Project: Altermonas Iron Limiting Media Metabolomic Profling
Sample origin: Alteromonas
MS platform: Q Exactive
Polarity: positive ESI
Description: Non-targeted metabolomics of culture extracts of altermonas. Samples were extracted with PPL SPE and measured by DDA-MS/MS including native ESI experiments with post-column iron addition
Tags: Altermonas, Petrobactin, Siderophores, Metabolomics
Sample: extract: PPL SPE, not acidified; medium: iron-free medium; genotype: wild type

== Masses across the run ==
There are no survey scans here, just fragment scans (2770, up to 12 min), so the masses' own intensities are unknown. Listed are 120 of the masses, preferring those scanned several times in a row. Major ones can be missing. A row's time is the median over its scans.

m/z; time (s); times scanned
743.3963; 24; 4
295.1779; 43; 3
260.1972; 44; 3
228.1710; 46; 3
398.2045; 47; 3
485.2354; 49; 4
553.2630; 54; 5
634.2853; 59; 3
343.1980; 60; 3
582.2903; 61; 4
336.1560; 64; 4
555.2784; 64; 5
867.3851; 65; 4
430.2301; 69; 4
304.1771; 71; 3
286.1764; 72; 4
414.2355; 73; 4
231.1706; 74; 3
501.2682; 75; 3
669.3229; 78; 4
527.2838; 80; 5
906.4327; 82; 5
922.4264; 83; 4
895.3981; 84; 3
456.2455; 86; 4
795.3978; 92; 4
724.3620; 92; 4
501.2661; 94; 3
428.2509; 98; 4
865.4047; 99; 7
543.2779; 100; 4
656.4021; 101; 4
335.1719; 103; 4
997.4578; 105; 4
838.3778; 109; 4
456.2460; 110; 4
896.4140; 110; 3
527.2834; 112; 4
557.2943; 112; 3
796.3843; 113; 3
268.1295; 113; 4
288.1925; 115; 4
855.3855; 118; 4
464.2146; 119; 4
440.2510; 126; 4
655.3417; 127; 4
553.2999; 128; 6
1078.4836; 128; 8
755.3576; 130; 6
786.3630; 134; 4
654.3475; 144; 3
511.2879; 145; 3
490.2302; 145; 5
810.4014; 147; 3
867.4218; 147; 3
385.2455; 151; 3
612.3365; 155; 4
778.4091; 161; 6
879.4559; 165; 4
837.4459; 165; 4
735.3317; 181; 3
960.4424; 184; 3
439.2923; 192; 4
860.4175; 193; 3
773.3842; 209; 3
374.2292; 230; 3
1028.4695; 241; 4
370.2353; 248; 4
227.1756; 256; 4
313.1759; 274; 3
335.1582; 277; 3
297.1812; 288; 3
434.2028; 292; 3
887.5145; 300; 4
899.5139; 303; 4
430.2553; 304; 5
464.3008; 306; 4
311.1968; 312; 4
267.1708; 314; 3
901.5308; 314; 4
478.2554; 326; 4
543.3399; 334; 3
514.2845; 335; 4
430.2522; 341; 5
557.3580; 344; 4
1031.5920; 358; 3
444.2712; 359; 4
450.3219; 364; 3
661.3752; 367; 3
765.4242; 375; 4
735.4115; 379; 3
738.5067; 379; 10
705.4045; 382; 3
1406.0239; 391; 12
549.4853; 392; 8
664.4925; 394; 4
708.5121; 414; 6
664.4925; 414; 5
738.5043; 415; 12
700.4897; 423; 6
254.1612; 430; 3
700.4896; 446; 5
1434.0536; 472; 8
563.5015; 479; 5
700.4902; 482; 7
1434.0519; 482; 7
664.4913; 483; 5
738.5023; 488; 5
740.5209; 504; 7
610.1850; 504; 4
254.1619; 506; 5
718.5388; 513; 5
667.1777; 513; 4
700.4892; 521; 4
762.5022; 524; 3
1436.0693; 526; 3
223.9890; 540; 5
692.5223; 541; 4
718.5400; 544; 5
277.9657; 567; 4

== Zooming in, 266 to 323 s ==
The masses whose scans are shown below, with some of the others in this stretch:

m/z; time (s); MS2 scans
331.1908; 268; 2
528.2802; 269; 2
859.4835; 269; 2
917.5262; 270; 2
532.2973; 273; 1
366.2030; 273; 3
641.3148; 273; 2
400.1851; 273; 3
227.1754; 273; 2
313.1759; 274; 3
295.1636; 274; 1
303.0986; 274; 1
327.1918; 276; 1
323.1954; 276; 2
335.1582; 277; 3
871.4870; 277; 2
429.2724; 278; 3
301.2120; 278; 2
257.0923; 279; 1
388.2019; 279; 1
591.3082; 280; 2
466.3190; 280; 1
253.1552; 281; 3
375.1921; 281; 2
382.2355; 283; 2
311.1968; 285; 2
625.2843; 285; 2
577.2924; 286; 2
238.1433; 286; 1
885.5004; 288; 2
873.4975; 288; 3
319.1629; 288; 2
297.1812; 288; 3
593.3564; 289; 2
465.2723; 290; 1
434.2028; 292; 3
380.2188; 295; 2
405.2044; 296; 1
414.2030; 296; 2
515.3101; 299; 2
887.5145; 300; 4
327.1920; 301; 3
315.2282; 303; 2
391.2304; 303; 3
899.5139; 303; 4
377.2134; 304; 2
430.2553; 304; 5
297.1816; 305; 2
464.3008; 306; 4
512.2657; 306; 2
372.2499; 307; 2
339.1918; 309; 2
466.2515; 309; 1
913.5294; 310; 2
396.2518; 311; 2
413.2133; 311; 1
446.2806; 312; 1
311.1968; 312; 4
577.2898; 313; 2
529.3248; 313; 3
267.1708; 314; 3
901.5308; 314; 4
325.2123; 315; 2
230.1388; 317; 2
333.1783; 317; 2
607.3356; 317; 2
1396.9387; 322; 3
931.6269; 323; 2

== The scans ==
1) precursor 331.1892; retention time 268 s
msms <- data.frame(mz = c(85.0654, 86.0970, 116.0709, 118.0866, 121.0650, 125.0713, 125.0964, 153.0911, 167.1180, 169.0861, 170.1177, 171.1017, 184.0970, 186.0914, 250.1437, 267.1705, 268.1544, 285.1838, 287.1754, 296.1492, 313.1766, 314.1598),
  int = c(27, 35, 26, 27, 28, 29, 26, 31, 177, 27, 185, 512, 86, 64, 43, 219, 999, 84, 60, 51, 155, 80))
Small ions: 171.1017 C9H15O3+, 170.1177 C9H16NO2+, 167.1180 C9H15N2O+. No formula scored well. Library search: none.

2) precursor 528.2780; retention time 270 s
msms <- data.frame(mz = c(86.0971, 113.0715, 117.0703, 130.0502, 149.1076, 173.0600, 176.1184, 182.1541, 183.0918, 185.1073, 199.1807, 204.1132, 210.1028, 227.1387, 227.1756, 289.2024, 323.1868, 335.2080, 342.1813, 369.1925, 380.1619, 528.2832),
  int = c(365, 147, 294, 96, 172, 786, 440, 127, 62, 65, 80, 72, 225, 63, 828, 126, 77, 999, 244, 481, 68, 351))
Small ions: 149.1076 C9H13N2+, 130.0502 C5H8NO3+, 117.0703 C9H9+, 113.0715 C5H9N2O+, 86.0971 C5H12N+. No formula scored well. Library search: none.

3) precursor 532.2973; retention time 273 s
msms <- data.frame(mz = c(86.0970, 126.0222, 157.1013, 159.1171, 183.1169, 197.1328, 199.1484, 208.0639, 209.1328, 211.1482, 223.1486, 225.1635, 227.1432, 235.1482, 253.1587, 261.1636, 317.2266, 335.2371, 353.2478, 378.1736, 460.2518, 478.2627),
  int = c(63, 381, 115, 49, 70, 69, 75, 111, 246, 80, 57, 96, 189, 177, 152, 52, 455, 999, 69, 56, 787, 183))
Small ions: 157.1013 C12H13+, 86.0970 C5H12N+. No formula scored well. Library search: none.

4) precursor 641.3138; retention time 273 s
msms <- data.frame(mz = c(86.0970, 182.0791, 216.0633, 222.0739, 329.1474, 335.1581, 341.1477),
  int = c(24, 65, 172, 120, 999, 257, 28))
Formula candidates: C27H49N2O15+ 0.09. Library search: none.

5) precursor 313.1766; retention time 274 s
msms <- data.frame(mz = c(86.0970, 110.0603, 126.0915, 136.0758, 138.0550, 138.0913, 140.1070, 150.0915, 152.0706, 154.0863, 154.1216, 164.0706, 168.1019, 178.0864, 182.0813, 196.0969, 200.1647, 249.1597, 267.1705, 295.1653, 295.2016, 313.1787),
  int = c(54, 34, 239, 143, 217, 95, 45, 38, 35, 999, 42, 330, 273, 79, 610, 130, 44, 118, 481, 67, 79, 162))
C15H25N2O5+; most likely C15H24N2O5 as [M+H]+. No structure assigned. Estimated probability 0.81.
Peak assignments: 86.0970 = C5H12N+ | 126.0915 = C7H12NO+ | 136.0758 = C8H10NO+ | 138.0550 = C7H8NO2+ | 138.0913 = C8H12NO+ | 140.1070 = C8H14NO+ | 154.0863 = C8H12NO2+ | 164.0706 = C9H10NO2+ | 168.1019 = C9H14NO2+ | 178.0864 = C10H12NO2+ | 182.0813 = C9H12NO3+ | 196.0969 = C10H14NO3+ | 200.1647 = C11H22NO2+ | 249.1597 = C14H21N2O2+ (loss of CH2O2 + H2O) | 267.1705 = C14H23N2O3+ (loss of CH2O2) | 295.1653 = C15H23N2O4+ (loss of H2O) | 313.1787 = precursor

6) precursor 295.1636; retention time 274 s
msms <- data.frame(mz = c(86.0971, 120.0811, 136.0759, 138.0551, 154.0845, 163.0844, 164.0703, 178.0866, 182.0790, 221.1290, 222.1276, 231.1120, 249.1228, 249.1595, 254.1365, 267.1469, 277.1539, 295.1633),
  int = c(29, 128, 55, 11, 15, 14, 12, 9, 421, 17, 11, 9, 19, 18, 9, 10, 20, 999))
C13H24N2NaO4+; most likely C13H24N2O4 as [M+Na]+. No structure assigned. Estimated probability 0.91. Class: Carboxylic acids and derivatives.
Peak assignments: 86.0971 = C5H12N+ | 120.0811 = C8H10N+ | 136.0759 = C8H10NO+ | 182.0790 = C7H13NNaO3+ | 295.1633 = precursor

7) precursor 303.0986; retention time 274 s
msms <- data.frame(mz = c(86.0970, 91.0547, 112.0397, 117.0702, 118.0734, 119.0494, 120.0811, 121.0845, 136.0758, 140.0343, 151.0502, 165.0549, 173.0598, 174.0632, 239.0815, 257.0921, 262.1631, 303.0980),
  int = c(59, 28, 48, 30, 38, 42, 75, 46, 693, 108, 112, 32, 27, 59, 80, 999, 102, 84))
C15H15N2O5+; most likely C15H14N2O5 as [M+H]+. No structure assigned. Estimated probability 0.86.
Structure candidates for C15H14N2O5 [M+H]+, most likely first: O=C(NC(Cc1ccc(O)cc1)C(=O)O)c1ncccc1O, p=0.34 | O=C(NC(Cc1ccc(O)cc1)C(=O)O)c1cccnc1O (in silico), p=0.07 | other, p=0.59
Peak assignments: 112.0397 = C5H6NO2+ | 119.0494 = C8H7O+ | 120.0811 = C8H10N+ | 136.0758 = C8H10NO+ | 140.0343 = C6H6NO3+ | 151.0502 = C7H7N2O2+ | 239.0815 = C14H11N2O2+ (loss of CH2O2 + H2O) | 257.0921 = C14H13N2O3+ (loss of CH2O2) | 303.0980 = precursor

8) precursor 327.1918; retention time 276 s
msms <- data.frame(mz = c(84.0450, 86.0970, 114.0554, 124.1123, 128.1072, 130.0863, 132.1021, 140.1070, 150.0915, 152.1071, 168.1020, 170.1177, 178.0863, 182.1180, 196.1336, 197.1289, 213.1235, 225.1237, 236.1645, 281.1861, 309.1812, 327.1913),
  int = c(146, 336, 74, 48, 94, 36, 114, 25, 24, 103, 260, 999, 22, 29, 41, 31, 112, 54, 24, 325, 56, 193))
C16H27N2O5+; most likely C16H26N2O5 as [M+H]+. No structure assigned. Estimated probability 0.91.
Peak assignments: 84.0450 = C4H6NO+ | 86.0970 = C5H12N+ | 114.0554 = C5H8NO2+ | 124.1123 = C8H14N+ | 128.1072 = C7H14NO+ | 132.1021 = C6H14NO2+ | 152.1071 = C9H14NO+ | 168.1020 = C9H14NO2+ | 170.1177 = C9H16NO2+ | 196.1336 = C11H18NO2+ | 213.1235 = C10H17N2O3+ | 225.1237 = C11H17N2O3+ | 281.1861 = C15H25N2O3+ (loss of CH2O2) | 309.1812 = C16H25N2O4+ (loss of H2O) | 327.1913 = precursor

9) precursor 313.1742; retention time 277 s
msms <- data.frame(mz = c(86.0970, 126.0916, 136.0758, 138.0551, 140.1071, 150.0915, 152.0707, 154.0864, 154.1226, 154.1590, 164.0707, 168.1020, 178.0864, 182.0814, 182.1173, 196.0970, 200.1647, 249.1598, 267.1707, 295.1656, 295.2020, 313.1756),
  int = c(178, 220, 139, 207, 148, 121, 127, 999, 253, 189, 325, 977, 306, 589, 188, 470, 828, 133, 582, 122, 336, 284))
Ion formula probably C13H26N2NaO5+. This ion alone may not settle the call. Estimated probability 0.88.
Peak assignments: 86.0970 = C5H12N+ | 126.0916 = C7H12NO+ | 136.0758 = C8H10NO+ | 138.0551 = C7H8NO2+ | 140.1071 = C8H14NO+ | 150.0915 = C9H12NO+ | 152.0707 = C8H10NO2+ | 154.0864 = C8H12NO2+ | 154.1226 = C9H16NO+ | 154.1590 = C10H20N+ | 164.0707 = C9H10NO2+ | 168.1020 = C9H14NO2+ | 178.0864 = C10H12NO2+ | 182.1173 = C10H16NO2+ | 196.0970 = C10H14NO3+ | 200.1647 = C11H22NO2+ | 313.1756 = precursor

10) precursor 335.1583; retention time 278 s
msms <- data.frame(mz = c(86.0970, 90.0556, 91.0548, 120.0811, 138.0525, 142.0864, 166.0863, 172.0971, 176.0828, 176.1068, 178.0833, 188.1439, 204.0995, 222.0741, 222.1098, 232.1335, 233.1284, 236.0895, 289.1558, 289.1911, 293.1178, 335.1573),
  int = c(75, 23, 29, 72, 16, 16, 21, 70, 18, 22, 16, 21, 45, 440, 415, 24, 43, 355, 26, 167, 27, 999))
Elutes with scan 5, and the two masses fit one molecule, C15H24N2O5, as [M+H]+ there and [M+Na]+ here. So this ion is probably C15H24N2NaO5+.
Peak assignments: 86.0970 = C5H12N+ | 90.0556 = C3H8NO2+ | 91.0548 = C7H7+ | 120.0811 = C8H10N+ | 166.0863 = C9H12NO2+ | 172.0971 = C8H14NO3+ | 176.1068 = C11H14NO+ | 188.1439 = C13H18N+ | 204.0995 = C10H15NNaO2+ | 222.0741 = C9H13NNaO4+ | 222.1098 = C10H17NNaO3+ | 232.1335 = C14H18NO2+ | 233.1284 = C13H17N2O2+ | 236.0895 = C10H15NNaO4+ (loss of C5H9NO) | 335.1573 = precursor

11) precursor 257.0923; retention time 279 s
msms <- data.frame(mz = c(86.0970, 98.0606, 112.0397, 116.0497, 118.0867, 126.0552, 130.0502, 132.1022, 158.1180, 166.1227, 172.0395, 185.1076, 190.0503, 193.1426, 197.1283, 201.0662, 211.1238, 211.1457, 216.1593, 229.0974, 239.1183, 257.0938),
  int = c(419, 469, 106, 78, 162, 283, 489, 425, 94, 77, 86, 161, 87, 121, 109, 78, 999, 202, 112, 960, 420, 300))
Ion formula probably C14H13N2O3+.

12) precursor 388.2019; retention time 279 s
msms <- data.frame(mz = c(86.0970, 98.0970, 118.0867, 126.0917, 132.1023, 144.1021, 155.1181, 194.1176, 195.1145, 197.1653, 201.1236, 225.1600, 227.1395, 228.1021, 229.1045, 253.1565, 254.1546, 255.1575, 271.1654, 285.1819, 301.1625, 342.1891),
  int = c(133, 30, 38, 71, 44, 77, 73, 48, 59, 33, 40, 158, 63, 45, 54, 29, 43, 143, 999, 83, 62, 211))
Small ions: 155.1181 C8H15N2O+, 144.1021 C7H14NO2+, 126.0917 C7H12NO+, 86.0970 C5H12N+. Formula candidates: C16H30N5O4S+ 0.20. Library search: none.

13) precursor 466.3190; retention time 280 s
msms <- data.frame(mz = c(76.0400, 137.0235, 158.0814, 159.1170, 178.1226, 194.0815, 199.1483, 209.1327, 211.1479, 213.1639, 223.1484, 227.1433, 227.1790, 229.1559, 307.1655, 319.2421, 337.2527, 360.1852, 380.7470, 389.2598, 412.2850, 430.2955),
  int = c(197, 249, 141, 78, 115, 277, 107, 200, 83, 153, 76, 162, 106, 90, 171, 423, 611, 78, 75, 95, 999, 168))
[M+H]+ of C26H43NO6; best candidate, uncertain: glycocholic acid, CC(CCC(=O)NCC(=O)O)C1CCC2C3C(O)CC4CC(O)CCC4(C)C3CC(O)C12C. Estimated probability 0.69.
Structure candidates for C26H43NO6 [M+H]+, most likely first: glycocholic acid, CC(CCC(=O)NCC(=O)O)C1CCC2C3C(O)CC4CC(O)CCC4(C)C3CC(O)C12C, p=0.69 | CC(CCC(=O)NCC(=O)O)C1CCC2C3(O)CCC4CC(O)CCC4(C)C3CC(O)C12C, p=0.06 | other, p=0.25
Peak assignments: 76.0400 = C2H6NO2+ | 137.0235 = C7H5O3+ | 158.0814 = C7H12NO3+ | 159.1170 = C12H15+ | 178.1226 = C11H16NO+ | 194.0815 = C10H12NO3+ | 199.1483 = C15H19+ | 209.1327 = C16H17+ | 211.1479 = C16H19+ | 213.1639 = C16H21+ | 223.1484 = C17H19+ | 227.1433 = C16H19O+ | 227.1790 = C17H23+ | 319.2421 = C24H31+ | 337.2527 = C24H33O+ | 412.2850 = C26H38NO3+ (loss of 3 H2O) | 430.2955 = C26H40NO4+ (loss of 2 H2O)

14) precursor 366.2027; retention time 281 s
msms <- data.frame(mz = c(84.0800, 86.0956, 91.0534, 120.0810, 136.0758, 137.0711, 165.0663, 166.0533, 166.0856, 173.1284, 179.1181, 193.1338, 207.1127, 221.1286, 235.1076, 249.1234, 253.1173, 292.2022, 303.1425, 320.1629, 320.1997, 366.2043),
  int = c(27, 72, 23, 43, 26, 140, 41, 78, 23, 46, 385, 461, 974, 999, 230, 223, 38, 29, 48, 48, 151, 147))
Ion formula probably C18H28N3O5+. Estimated probability 0.51.
Peak assignments: 86.0956 = C5H12N+ | 120.0810 = C8H10N+ | 137.0711 = C7H9N2O+ | 165.0663 = C8H9N2O2+ | 173.1284 = C8H17N2O2+ | 179.1181 = C10H15N2O+ | 193.1338 = C11H17N2O+ | 207.1127 = C11H15N2O2+ | 221.1286 = C12H17N2O2+ | 235.1076 = C12H15N2O3+ | 249.1234 = C13H17N2O3+ | 366.2043 = precursor

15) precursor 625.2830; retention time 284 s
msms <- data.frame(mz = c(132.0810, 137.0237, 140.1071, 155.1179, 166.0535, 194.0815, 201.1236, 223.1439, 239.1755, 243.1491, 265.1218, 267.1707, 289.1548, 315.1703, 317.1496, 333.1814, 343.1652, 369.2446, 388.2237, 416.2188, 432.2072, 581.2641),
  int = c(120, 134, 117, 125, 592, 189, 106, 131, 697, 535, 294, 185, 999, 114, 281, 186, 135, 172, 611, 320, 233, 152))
Small ions: 155.1179 C8H15N2O+, 140.1071 C8H14NO+, 132.0810 C9H10N+. No formula scored well. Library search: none.

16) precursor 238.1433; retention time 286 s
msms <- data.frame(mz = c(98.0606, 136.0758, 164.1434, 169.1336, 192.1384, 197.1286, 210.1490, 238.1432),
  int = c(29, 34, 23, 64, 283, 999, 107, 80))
Ion formula probably C13H20NO3+. This ion alone may not settle the call. Some main peaks are unassigned, so the spectrum may be mixed.

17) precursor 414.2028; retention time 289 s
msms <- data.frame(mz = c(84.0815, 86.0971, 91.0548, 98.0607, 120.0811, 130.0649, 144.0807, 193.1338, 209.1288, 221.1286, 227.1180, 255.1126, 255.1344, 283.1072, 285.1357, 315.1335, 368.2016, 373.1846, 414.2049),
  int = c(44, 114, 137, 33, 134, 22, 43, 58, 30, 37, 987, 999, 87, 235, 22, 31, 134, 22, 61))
C22H28N3O5+; most likely C22H27N3O5 as [M+H]+. No structure assigned. Estimated probability 0.74.
Peak assignments: 84.0815 = C5H10N+ | 86.0971 = C5H12N+ | 91.0548 = C7H7+ | 120.0811 = C8H10N+ | 144.0807 = C10H10N+ | 193.1338 = C11H17N2O+ | 227.1180 = C14H15N2O+ | 255.1126 = C15H15N2O2+ | 255.1344 = C12H19N2O4+ | 283.1072 = C16H15N2O3+ | 414.2049 = precursor

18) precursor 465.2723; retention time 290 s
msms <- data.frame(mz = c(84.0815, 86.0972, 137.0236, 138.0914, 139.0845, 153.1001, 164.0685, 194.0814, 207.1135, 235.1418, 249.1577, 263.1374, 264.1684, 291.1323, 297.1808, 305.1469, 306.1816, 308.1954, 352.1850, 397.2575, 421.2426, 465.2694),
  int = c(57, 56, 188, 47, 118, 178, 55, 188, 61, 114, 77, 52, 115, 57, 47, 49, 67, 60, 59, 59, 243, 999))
Small ions: 138.0914 C8H12NO+. No formula scored well. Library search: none.

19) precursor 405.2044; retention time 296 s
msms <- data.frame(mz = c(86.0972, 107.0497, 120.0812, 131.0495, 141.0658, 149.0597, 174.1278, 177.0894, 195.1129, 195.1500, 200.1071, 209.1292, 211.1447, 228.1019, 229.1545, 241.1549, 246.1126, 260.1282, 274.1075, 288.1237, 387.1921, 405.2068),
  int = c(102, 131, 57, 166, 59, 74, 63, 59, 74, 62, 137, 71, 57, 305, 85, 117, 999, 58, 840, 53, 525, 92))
Ion formula probably C21H29N2O6+. Estimated probability 0.60.
Peak assignments: 86.0972 = C5H12N+ | 107.0497 = C7H7O+ | 120.0812 = C8H10N+ | 131.0495 = C9H7O+ | 141.0658 = C6H9N2O2+ | 149.0597 = C9H9O2+ | 174.1278 = C12H16N+ | 195.1129 = C10H15N2O2+ | 195.1500 = C11H19N2O+ | 200.1071 = C13H14NO+ | 209.1292 = C11H17N2O2+ | 211.1447 = C11H19N2O2+ | 228.1019 = C14H14NO2+ | 229.1545 = C11H21N2O3+ | 241.1549 = C12H21N2O3+ | 246.1126 = C14H16NO3+ | 260.1282 = C15H18NO3+ | 274.1075 = C15H16NO4+ | 288.1237 = C16H18NO4+ | 387.1921 = C21H27N2O5+ (loss of H2O) | 405.2068 = precursor

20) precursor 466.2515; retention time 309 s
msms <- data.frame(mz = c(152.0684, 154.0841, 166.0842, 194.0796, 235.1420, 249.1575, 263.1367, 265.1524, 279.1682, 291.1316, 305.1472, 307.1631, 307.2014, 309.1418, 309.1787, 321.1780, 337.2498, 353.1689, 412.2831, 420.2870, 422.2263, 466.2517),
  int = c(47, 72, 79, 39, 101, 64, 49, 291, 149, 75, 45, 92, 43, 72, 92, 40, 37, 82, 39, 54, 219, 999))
C21H37N3NaO7+; most likely C21H37N3O7 as [M+Na]+. No structure assigned. Estimated probability 0.81.
Peak assignments: 152.0684 = C6H11NNaO2+ | 154.0841 = C6H13NNaO2+ | 166.0842 = C7H13NNaO2+ | 194.0796 = C8H13NNaO3+ | 235.1420 = C11H20N2NaO2+ | 249.1575 = C12H22N2NaO2+ | 263.1367 = C12H20N2NaO3+ | 265.1524 = C12H22N2NaO3+ | 279.1682 = C13H24N2NaO3+ | 291.1316 = C13H20N2NaO4+ | 305.1472 = C14H22N2NaO4+ | 307.1631 = C14H24N2NaO4+ | 307.2014 = C17H27N2O3+ | 309.1418 = C13H22N2NaO5+ | 309.1787 = C14H26N2NaO4+ | 321.1780 = C15H26N2NaO4+ | 337.2498 = C19H33N2O3+ | 353.1689 = C15H26N2NaO6+ | 422.2263 = C19H33N3NaO6+ (loss of C2H4O) | 466.2517 = precursor

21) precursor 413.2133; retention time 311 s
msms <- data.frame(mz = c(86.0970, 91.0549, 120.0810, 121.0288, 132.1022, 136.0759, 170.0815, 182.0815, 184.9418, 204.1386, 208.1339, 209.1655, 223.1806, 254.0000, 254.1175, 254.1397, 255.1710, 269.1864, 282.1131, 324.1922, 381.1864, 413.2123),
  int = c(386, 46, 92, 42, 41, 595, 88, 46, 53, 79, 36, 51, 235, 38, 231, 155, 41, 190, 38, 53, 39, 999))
[M+Na]+ of C15H30N6O6, probably Hexa(methoxymethyl)melamine, COCN(COC)c1nc(N(COC)COC)nc(N(COC)COC)n1. This ion alone may not settle the call. Estimated probability 0.84.
Peak assignments: 86.0970 = C5H12N+ | 91.0549 = C7H7+ | 120.0810 = C8H10N+ | 121.0288 = C7H5O2+ | 132.1022 = C6H14NO2+ | 136.0759 = C8H10NO+ | 170.0815 = C8H12NO3+ | 182.0815 = C9H12NO3+ | 208.1339 = C12H18NO2+ | 209.1655 = C12H21N2O+ | 223.1806 = C13H23N2O+ | 255.1710 = C13H23N2O3+ | 381.1864 = C14H26N6NaO5+ (loss of CH4O) | 413.2123 = precursor

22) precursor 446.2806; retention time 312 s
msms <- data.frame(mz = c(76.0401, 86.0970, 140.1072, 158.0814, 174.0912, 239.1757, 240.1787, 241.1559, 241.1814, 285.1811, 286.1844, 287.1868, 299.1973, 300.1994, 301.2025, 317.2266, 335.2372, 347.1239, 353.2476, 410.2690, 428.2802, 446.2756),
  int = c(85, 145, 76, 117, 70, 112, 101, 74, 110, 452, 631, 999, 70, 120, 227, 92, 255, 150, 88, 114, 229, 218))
Small ions: 158.0814 C7H12NO3+, 140.1072 C8H14NO+, 86.0970 C5H12N+. No formula scored well. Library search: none.

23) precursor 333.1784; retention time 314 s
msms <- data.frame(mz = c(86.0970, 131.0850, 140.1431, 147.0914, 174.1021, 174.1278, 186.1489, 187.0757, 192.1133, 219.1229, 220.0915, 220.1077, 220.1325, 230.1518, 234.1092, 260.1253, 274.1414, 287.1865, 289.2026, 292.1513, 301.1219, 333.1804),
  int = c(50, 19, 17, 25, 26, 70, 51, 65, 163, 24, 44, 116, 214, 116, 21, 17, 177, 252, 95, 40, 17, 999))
Ion formula C16H26N2NaO4+; adduct and structure open. This ion alone may not settle the call. Estimated probability 0.96.
Peak assignments: 86.0970 = C5H12N+ | 131.0850 = C10H11+ | 140.1431 = C9H18N+ | 147.0914 = C9H11N2+ | 174.1278 = C12H16N+ | 186.1489 = C10H20NO2+ | 230.1518 = C13H21NNaO+ | 260.1253 = C13H19NNaO3+ (loss of C3H7NO) | 274.1414 = C14H21NNaO3+ (loss of C2H5NO) | 292.1513 = C14H23NNaO4+ (loss of C2H3N) | 333.1804 = precursor

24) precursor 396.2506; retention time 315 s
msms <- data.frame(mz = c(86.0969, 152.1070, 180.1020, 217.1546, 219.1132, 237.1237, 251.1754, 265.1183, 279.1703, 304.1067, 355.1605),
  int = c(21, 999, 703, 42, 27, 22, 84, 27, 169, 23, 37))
Small ions: 152.1070 C9H14NO+. Formula candidates: C20H34N3O5+ 0.15. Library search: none.

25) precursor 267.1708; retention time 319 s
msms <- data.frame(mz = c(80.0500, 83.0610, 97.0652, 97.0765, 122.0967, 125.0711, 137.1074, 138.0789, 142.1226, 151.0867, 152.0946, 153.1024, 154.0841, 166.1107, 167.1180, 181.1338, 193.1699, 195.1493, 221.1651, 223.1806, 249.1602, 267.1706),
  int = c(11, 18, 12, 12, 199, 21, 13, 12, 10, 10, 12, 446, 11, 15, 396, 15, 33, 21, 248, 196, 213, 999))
Ion formula C14H23N2O3+; adduct and structure open. Estimated probability 1.00.
Peak assignments: 83.0610 = C4H7N2+ | 122.0967 = C8H12N+ | 125.0711 = C6H9N2O+ | 153.1024 = C8H13N2O+ | 167.1180 = C9H15N2O+ | 193.1699 = C12H21N2+ (loss of C2H2O3) | 195.1493 = C11H19N2O+ (loss of C3H4O2) | 221.1651 = C13H21N2O+ (loss of CH2O2) | 223.1806 = C13H23N2O+ (loss of CO2) | 249.1602 = C14H21N2O2+ (loss of H2O) | 267.1706 = precursor

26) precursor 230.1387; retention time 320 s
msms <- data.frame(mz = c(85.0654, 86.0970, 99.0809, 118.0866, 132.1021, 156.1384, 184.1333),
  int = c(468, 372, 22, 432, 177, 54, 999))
C11H20NO4+; most likely C11H19NO4 as [M+H]+. No structure assigned. Estimated probability 0.99.
Structure candidates for C11H19NO4 [M+H]+, most likely first: 3-methyl-2-(5-oxohexanoylamino)butanoic acid, CC(=O)CCCC(=O)NC(C(=O)O)C(C)C, p=0.15 | CCC(C)C(=O)C(=O)NC(C(=O)O)C(C)C (in silico), p=0.06 | 3-methyl-2-[(4-methyl-2-oxopentanoyl)amino]butanoic acid, CC(C)CC(=O)C(=O)NC(C(=O)O)C(C)C (in silico), p=0.03 | other, p=0.76
Peak assignments: 85.0654 = C5H9O+ | 86.0970 = C5H12N+ | 118.0866 = C5H12NO2+ | 132.1021 = C6H14NO2+ (loss of C5H6O2) | 156.1384 = C9H18NO+ (loss of C2H2O3) | 184.1333 = C10H18NO2+ (loss of CH2O2)

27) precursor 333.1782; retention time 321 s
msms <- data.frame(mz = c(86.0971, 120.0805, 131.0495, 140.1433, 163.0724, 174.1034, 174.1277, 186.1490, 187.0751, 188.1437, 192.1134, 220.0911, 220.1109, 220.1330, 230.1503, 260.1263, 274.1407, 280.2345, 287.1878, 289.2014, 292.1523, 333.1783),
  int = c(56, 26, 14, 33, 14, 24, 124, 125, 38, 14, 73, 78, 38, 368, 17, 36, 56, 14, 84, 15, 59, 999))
Ion formula C16H26N2NaO4+; adduct and structure open. This ion alone may not settle the call. Estimated probability 0.95.
Peak assignments: 86.0971 = C5H12N+ | 120.0805 = C8H10N+ | 140.1433 = C9H18N+ | 174.1277 = C12H16N+ | 186.1490 = C10H20NO2+ | 220.1330 = C13H18NO2+ | 260.1263 = C13H19NNaO3+ (loss of C3H7NO) | 292.1523 = C14H23NNaO4+ (loss of C2H3N) | 333.1783 = precursor

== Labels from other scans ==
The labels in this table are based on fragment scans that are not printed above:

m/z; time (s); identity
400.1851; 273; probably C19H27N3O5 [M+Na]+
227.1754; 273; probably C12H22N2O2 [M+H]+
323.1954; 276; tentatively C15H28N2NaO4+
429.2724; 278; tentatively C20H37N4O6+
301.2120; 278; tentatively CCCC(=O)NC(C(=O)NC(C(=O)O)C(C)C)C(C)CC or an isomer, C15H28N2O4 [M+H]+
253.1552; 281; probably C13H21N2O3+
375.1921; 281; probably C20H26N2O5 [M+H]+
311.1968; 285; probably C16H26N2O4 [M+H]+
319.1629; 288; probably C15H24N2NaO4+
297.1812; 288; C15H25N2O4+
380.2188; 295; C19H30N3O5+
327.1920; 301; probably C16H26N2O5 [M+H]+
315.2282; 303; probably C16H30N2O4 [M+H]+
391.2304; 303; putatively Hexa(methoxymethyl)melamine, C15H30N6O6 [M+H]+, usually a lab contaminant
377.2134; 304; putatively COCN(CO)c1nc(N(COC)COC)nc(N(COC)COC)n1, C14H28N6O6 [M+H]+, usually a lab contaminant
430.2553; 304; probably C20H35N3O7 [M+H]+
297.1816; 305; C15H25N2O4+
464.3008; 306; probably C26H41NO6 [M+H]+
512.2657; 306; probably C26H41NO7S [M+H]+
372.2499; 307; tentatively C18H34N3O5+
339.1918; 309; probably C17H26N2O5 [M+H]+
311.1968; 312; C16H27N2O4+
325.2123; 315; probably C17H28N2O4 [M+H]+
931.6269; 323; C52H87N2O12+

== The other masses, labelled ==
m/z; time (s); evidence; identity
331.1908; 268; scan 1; unknown
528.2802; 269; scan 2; unknown
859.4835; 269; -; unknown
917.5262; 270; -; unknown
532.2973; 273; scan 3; unknown
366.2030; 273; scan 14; tentatively C18H28N3O5+
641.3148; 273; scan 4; unknown
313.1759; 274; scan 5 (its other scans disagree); probably C15H24N2O5 [M+H]+
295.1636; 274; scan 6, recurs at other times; probably C13H24N2O4 [M+Na]+ (perhaps background, or a peak's tail)
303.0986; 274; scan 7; probably C15H14N2O5 [M+H]+
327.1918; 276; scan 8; probably C16H26N2O5 [M+H]+
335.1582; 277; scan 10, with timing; probably [M+Na]+ of the molecule that gives 313.1759 (C15H24N2O5)
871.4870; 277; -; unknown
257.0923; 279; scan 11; tentatively C14H13N2O3+
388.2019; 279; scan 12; unknown
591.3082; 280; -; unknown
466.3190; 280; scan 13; tentatively glycocholic acid, C26H43NO6 [M+H]+
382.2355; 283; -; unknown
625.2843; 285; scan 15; unknown
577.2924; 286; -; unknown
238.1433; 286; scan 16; tentatively C13H20NO3+ (the spectrum may be mixed)
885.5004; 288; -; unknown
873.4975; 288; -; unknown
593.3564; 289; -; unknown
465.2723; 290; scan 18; unknown
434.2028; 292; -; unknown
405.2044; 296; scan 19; tentatively C21H29N2O6+
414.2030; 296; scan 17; probably C22H27N3O5 [M+H]+
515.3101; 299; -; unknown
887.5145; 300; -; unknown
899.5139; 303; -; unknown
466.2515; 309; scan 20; probably C21H37N3O7 [M+Na]+
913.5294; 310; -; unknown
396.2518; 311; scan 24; unknown
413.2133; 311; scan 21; likely Hexa(methoxymethyl)melamine, C15H30N6O6 [M+Na]+, usually a lab contaminant
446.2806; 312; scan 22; unknown
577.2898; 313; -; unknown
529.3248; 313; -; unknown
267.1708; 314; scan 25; C14H23N2O3+
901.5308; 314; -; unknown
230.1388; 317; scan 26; probably C11H19NO4 [M+H]+
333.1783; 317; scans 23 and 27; probably C16H26N2NaO4+
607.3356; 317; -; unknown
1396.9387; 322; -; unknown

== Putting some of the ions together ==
- At 274 s, 2 masses probably come from one molecule, C15H24N2O5: 313.1759 [M+H]+ and 335.1582 [M+Na]+.